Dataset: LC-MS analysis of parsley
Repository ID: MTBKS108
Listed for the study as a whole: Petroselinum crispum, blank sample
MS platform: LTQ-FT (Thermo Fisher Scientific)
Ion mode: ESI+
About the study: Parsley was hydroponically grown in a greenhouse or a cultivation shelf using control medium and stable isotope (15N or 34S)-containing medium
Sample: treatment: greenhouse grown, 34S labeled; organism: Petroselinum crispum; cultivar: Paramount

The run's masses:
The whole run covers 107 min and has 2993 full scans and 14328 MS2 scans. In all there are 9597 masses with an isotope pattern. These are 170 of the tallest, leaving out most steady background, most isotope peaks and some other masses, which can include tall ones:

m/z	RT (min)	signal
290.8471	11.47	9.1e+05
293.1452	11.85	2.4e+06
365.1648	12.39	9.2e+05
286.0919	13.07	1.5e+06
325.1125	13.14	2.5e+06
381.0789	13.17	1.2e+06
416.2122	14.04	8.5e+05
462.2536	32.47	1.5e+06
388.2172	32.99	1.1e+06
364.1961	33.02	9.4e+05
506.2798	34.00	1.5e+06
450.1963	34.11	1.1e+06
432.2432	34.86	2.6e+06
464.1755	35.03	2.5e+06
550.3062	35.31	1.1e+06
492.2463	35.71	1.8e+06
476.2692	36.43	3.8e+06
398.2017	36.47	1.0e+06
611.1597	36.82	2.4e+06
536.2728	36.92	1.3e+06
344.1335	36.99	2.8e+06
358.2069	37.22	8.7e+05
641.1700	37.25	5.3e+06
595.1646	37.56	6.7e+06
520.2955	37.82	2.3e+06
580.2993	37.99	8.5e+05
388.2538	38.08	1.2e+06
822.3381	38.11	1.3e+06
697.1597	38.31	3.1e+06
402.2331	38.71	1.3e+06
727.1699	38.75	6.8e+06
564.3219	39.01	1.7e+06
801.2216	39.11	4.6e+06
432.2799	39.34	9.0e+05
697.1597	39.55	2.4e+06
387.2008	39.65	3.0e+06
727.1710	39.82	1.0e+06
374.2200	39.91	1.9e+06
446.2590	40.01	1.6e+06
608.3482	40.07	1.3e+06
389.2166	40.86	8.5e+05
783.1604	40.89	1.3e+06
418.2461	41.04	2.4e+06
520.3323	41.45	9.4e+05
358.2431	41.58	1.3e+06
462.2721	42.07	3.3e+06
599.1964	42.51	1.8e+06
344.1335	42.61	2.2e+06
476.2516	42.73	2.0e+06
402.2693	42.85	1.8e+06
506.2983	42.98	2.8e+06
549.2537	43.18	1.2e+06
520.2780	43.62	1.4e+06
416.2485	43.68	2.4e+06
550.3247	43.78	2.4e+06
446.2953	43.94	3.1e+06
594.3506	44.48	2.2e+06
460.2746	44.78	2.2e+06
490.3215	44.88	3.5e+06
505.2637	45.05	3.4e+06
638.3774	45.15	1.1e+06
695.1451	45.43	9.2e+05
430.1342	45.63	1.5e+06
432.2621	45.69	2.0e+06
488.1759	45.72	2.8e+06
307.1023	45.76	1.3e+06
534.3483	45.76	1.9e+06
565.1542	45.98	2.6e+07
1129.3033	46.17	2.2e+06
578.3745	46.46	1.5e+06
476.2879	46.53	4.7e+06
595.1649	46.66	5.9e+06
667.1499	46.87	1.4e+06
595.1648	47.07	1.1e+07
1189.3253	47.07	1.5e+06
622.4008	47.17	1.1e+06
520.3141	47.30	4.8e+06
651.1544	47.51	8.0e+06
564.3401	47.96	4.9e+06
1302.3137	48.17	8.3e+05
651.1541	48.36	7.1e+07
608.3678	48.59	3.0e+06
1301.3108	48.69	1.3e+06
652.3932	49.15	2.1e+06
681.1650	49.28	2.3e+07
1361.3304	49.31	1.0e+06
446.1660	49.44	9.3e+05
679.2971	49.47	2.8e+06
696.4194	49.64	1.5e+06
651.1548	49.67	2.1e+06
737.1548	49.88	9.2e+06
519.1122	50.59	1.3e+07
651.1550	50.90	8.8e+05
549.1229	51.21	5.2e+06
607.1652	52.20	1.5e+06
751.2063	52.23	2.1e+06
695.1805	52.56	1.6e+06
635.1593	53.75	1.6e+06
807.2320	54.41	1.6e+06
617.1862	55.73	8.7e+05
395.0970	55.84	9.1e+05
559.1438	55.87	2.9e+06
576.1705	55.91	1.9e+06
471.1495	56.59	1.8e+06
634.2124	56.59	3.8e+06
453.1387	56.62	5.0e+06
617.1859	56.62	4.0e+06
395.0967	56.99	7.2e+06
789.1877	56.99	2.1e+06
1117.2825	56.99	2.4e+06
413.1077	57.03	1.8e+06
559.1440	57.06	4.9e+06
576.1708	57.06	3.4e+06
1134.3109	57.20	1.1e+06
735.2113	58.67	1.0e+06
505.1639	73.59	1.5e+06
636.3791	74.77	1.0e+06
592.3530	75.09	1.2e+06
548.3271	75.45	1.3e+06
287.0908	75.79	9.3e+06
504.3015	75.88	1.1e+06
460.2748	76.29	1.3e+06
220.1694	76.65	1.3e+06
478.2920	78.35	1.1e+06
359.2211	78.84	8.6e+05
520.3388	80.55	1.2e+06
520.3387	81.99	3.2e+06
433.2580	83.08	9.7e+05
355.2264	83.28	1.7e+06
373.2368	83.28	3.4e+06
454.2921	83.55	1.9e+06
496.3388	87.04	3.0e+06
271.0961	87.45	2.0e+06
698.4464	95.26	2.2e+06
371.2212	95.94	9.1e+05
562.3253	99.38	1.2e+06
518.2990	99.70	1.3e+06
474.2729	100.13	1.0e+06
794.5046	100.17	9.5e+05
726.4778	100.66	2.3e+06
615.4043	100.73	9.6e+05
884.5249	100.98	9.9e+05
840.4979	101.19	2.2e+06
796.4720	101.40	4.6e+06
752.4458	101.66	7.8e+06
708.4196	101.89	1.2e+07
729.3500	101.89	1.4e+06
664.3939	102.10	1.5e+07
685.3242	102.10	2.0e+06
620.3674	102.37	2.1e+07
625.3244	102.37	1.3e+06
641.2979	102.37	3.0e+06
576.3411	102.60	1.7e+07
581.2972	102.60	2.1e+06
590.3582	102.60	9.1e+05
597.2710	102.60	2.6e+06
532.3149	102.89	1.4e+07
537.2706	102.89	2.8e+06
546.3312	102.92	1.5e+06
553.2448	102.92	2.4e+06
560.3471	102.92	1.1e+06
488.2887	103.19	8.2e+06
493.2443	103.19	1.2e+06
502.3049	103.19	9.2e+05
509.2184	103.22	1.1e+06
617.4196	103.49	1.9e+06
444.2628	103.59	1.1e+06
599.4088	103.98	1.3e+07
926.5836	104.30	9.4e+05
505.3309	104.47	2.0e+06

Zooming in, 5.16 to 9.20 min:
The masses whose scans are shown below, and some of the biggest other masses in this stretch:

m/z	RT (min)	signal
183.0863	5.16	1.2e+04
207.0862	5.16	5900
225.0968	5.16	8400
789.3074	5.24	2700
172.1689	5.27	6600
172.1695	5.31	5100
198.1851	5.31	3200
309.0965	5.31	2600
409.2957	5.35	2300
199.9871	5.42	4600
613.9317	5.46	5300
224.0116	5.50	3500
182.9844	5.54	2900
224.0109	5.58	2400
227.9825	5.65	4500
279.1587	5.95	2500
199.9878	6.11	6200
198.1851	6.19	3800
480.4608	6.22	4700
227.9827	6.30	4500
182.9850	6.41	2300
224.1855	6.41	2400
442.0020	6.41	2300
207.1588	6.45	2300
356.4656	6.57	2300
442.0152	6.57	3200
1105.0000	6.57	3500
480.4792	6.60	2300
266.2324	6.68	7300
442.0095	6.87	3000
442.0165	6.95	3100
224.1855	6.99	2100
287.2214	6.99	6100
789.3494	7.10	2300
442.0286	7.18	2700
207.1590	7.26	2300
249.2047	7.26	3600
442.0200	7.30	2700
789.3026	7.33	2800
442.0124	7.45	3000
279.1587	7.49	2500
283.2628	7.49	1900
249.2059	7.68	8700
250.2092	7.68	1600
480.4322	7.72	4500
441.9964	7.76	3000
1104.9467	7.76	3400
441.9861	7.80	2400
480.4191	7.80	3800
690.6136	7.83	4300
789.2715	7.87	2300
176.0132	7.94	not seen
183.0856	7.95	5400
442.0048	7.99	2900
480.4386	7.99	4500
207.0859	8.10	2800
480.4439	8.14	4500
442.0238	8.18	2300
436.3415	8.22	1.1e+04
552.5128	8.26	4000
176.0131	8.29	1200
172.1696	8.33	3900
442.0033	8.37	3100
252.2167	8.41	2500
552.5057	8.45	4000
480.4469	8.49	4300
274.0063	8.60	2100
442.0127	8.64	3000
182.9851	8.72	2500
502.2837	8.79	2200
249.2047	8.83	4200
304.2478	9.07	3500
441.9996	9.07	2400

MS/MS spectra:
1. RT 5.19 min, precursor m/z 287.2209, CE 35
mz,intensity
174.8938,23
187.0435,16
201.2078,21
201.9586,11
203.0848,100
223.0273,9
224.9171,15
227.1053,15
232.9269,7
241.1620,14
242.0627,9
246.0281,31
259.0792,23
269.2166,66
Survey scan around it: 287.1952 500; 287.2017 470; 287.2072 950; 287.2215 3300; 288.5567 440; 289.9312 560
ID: Best ion formula, uncertain: C16H31O4+. This scan alone may not settle the call. Much of the strong signal is not assigned to this ion.

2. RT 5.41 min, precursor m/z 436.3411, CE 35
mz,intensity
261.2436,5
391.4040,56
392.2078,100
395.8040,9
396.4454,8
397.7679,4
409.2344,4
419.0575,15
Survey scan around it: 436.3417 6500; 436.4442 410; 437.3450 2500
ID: Best ion formula, uncertain: C26H46NO4+. This scan alone may not settle the call. Much of the strong signal is not assigned to this ion.

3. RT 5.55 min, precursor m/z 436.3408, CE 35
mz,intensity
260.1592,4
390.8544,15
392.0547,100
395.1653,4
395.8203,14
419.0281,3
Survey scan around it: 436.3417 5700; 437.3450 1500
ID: Best ion formula, uncertain: C26H46NO4+. This scan alone may not settle the call. Much of the strong signal is not assigned to this ion.

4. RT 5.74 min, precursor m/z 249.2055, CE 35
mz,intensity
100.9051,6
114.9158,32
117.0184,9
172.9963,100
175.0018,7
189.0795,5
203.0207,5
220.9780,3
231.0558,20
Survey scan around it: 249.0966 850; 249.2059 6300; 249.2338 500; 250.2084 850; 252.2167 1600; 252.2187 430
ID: Ion formula C13H29O4+; adduct and structure open. This scan alone may not settle the call. Much of the strong signal is not assigned to this ion.

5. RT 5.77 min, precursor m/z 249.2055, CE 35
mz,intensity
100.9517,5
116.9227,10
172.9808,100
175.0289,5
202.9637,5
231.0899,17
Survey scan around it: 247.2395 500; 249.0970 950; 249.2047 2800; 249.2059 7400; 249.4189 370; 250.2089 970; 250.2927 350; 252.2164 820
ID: Ion formula C13H29O4+; adduct and structure open. This scan alone may not settle the call. Much of the strong signal is not assigned to this ion.

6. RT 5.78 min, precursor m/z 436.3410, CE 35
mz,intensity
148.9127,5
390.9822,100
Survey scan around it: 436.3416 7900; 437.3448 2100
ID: Best ion formula, uncertain: C26H46NO4+. This scan alone may not settle the call. Much of the strong signal is not assigned to this ion.

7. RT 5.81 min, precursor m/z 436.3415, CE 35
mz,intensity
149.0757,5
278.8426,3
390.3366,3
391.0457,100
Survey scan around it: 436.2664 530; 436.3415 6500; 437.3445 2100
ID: Best ion formula, uncertain: C26H46NO4+. Much of the strong signal is not assigned to this ion.

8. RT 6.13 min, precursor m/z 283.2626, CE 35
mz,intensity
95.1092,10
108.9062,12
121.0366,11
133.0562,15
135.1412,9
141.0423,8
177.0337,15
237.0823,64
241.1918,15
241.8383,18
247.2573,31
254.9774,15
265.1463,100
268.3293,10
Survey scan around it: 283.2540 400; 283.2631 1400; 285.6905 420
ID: Ion formula C18H35O2+; adduct and structure open. This scan alone may not settle the call. Much of the strong signal is not assigned to this ion.

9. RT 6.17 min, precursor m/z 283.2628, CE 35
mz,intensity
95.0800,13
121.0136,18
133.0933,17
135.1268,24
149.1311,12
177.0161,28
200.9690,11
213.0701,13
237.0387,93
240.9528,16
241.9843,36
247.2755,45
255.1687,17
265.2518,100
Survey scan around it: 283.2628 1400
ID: Tentatively the lipid FA 18:1 (C18H34O2, [M+H]+). Much of the strong signal is not assigned to this ion.

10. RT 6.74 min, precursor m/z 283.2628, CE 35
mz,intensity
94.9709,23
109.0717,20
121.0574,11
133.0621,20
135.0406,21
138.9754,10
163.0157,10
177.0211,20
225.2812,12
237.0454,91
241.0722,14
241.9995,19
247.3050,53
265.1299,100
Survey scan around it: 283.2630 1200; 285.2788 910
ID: Best ion formula, uncertain: C18H35O2+. Much of the strong signal is not assigned to this ion.

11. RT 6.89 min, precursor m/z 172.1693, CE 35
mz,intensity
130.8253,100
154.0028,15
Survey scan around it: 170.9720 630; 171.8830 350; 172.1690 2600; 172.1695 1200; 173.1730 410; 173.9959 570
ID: Best ion formula, uncertain: C10H22NO+. Much of the strong signal is not assigned to this ion.

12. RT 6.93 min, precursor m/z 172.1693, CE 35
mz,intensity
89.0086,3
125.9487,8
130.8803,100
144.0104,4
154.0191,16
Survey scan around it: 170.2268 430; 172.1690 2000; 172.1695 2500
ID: Best ion formula, uncertain: C10H22NO+. This scan alone may not settle the call. Much of the strong signal is not assigned to this ion.

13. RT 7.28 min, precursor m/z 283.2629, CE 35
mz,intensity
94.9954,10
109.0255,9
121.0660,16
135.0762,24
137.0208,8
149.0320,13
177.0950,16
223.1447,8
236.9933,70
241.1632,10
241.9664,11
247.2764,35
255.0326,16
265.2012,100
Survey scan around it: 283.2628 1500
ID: Best ion formula, uncertain: C18H35O2+. Much of the strong signal is not assigned to this ion.

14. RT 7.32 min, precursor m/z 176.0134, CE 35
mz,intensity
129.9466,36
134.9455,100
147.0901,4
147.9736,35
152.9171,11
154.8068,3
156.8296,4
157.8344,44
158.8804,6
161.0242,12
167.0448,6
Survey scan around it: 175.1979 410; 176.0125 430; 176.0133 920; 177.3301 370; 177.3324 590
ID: Likely inorganic or metal-containing ion.

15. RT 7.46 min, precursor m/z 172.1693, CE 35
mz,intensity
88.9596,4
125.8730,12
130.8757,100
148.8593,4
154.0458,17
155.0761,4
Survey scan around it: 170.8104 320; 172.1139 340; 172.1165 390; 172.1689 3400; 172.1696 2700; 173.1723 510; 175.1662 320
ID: Best ion formula, uncertain: C10H22NO+. Much of the strong signal is not assigned to this ion.

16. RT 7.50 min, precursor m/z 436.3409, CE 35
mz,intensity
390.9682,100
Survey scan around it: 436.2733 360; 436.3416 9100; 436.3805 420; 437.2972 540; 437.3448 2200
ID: Best ion formula, uncertain: C26H46NO4+. This scan alone may not settle the call. Much of the strong signal is not assigned to this ion.

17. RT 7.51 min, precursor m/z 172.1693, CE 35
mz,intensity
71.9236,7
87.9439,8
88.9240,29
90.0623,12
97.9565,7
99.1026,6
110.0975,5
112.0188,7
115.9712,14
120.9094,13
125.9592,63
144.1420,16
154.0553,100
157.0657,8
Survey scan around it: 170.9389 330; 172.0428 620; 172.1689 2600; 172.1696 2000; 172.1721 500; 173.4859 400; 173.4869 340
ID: Best ion formula, uncertain: C10H22NO+. This scan alone may not settle the call. Much of the strong signal is not assigned to this ion. The spectrum may be mixed.

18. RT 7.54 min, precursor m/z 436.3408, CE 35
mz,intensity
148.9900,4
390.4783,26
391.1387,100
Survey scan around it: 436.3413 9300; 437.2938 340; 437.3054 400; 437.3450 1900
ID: Best ion formula, uncertain: C26H46NO4+. This scan alone may not settle the call. Much of the strong signal is not assigned to this ion.

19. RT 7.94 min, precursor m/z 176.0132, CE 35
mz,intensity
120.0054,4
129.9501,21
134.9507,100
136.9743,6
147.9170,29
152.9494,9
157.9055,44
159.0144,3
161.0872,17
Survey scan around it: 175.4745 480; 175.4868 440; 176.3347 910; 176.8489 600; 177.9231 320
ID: Likely inorganic or metal-containing ion.

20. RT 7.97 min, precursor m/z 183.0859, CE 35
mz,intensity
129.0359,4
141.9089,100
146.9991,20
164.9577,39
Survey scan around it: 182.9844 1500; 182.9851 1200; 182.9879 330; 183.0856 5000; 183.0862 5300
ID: Ion formula C6H15O6+; adduct and structure open. This scan alone may not settle the call. Much of the strong signal is not assigned to this ion. The spectrum may be mixed.

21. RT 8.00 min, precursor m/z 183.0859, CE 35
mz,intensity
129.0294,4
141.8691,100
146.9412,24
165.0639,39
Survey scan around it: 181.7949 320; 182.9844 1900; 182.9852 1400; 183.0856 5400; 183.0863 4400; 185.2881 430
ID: Ion formula C6H15O6+; adduct and structure open. This scan alone may not settle the call. Much of the strong signal is not assigned to this ion. The spectrum may be mixed.

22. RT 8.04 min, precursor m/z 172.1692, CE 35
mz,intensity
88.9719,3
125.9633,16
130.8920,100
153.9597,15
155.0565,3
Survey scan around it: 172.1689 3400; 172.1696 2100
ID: Best ion formula, uncertain: C10H22NO+. Much of the strong signal is not assigned to this ion.

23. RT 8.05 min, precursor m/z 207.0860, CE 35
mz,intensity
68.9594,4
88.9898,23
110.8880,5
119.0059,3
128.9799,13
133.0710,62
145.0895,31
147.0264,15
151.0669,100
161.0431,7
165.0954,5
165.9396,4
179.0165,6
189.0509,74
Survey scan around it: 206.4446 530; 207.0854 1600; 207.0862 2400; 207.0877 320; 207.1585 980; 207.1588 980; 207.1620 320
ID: Ion formula C8H15O6+; adduct and structure open. This scan alone may not settle the call. Much of the strong signal is not assigned to this ion. The spectrum may be mixed.

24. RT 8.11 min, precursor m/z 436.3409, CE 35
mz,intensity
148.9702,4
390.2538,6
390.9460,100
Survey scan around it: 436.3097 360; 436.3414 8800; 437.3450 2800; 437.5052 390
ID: Best ion formula, uncertain: C26H46NO4+. This scan alone may not settle the call. Much of the strong signal is not assigned to this ion.

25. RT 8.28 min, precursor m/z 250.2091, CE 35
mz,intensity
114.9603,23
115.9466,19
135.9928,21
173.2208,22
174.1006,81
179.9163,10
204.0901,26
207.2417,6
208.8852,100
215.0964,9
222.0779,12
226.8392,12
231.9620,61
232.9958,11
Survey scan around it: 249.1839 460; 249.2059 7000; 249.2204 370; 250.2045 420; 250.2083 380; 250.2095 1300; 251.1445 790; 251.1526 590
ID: Best ion formula, uncertain: C13H29O4+. The selected precursor is its M+1 isotope peak.

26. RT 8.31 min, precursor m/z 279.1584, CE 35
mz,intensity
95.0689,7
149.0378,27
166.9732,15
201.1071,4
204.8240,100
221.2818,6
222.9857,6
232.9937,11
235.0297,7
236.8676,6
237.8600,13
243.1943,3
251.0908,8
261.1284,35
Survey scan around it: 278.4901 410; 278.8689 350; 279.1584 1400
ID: Best ion formula, uncertain: C16H23O4+. This scan alone may not settle the call. Much of the strong signal is not assigned to this ion.

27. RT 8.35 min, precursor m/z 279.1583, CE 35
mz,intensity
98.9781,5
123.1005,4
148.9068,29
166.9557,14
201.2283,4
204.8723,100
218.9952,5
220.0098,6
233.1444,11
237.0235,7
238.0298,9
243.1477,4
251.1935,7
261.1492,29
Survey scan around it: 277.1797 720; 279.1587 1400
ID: Best ion formula, uncertain: C16H23O4+. This scan alone may not settle the call. Much of the strong signal is not assigned to this ion.

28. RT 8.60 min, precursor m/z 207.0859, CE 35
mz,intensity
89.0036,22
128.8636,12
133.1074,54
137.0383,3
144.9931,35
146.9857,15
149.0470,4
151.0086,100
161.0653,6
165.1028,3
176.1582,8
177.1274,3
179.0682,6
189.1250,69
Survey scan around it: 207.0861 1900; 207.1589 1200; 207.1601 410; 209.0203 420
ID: Ion formula C8H15O6+; adduct and structure open. This scan alone may not settle the call. Much of the strong signal is not assigned to this ion.

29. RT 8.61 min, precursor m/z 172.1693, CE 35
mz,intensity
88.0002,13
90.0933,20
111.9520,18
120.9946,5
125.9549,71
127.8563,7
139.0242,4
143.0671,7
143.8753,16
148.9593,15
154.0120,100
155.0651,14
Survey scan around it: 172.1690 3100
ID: Best ion formula, uncertain: C10H22NO+. This scan alone may not settle the call. Much of the strong signal is not assigned to this ion.

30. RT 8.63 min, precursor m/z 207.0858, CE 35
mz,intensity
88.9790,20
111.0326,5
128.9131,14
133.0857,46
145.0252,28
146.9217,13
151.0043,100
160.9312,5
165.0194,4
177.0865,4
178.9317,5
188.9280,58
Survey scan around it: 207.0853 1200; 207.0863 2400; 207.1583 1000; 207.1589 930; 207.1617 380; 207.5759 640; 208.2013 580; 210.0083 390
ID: Ion formula C8H15O6+; adduct and structure open. This scan alone may not settle the call. Much of the strong signal is not assigned to this ion. The spectrum may be mixed.

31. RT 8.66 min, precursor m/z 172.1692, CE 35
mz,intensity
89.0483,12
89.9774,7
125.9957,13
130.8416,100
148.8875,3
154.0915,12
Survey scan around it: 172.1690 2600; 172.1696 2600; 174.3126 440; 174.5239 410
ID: Best ion formula, uncertain: C10H22NO+. This scan alone may not settle the call. Much of the strong signal is not assigned to this ion.

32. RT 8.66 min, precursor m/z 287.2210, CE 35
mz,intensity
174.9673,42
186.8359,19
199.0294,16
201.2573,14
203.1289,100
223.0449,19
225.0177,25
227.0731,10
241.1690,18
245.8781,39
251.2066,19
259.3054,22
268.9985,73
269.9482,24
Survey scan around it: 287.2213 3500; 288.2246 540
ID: Best ion formula, uncertain: C16H31O4+. Much of the strong signal is not assigned to this ion.

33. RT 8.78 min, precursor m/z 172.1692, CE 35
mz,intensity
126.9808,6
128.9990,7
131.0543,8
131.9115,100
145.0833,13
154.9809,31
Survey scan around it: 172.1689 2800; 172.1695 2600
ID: Best ion formula, uncertain: C10H22NO+. Much of the strong signal is not assigned to this ion.

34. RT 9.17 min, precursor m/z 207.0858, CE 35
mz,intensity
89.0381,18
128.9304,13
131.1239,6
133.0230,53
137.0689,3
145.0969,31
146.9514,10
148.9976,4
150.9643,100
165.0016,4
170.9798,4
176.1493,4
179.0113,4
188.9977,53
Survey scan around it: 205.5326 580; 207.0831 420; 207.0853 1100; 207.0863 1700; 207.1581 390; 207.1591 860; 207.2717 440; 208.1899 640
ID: No formula scored well. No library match. The spectrum may be mixed.

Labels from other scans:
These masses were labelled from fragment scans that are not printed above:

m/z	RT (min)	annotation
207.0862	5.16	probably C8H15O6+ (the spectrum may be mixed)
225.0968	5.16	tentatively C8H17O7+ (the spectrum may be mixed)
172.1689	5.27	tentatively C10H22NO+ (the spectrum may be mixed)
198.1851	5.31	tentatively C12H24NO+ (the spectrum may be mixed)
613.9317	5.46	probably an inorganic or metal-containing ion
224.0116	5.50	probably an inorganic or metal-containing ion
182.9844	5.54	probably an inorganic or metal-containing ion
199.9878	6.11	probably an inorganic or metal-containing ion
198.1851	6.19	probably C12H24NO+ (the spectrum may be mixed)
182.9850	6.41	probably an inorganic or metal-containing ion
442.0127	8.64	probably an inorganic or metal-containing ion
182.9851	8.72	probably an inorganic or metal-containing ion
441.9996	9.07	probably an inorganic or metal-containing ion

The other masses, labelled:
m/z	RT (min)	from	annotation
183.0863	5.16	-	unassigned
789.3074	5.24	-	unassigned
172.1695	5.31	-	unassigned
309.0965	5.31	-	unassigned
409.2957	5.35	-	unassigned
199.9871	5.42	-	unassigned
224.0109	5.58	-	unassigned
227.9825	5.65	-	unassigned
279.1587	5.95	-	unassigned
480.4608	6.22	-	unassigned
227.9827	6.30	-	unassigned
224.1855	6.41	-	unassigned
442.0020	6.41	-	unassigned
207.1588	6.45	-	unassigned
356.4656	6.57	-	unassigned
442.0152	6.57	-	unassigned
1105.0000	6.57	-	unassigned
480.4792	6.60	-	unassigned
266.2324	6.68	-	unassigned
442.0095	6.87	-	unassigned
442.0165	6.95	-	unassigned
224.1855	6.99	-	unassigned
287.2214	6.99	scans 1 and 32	tentatively C16H31O4+ (the spectrum may be mixed)
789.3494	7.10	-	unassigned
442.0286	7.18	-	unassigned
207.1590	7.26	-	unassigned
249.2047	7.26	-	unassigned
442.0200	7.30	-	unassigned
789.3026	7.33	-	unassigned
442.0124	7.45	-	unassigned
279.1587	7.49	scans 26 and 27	tentatively C16H23O4+ (the spectrum may be mixed)
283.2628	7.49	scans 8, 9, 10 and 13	tentatively FA 18:1, C18H34O2 [M+H]+ (the spectrum may be mixed)
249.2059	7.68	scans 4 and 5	probably C13H29O4+ (the spectrum may be mixed)
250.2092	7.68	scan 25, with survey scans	probably an isotope peak of 249.2059
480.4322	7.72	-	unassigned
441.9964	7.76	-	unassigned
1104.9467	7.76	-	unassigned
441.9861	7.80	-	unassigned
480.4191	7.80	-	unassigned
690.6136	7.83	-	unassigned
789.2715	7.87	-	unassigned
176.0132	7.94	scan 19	probably an inorganic or metal-containing ion (not in the survey scan, so doubtful)
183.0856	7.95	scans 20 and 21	probably C6H15O6+ (the spectrum may be mixed)
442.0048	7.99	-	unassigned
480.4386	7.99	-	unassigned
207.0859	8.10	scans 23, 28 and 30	probably C8H15O6+ (the spectrum may be mixed)
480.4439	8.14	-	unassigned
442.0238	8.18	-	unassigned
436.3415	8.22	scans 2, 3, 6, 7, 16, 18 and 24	tentatively C26H46NO4+ (the spectrum may be mixed)
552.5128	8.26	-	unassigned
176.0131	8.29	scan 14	probably an inorganic or metal-containing ion
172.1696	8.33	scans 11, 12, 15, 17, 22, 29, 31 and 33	tentatively C10H22NO+ (the spectrum may be mixed)
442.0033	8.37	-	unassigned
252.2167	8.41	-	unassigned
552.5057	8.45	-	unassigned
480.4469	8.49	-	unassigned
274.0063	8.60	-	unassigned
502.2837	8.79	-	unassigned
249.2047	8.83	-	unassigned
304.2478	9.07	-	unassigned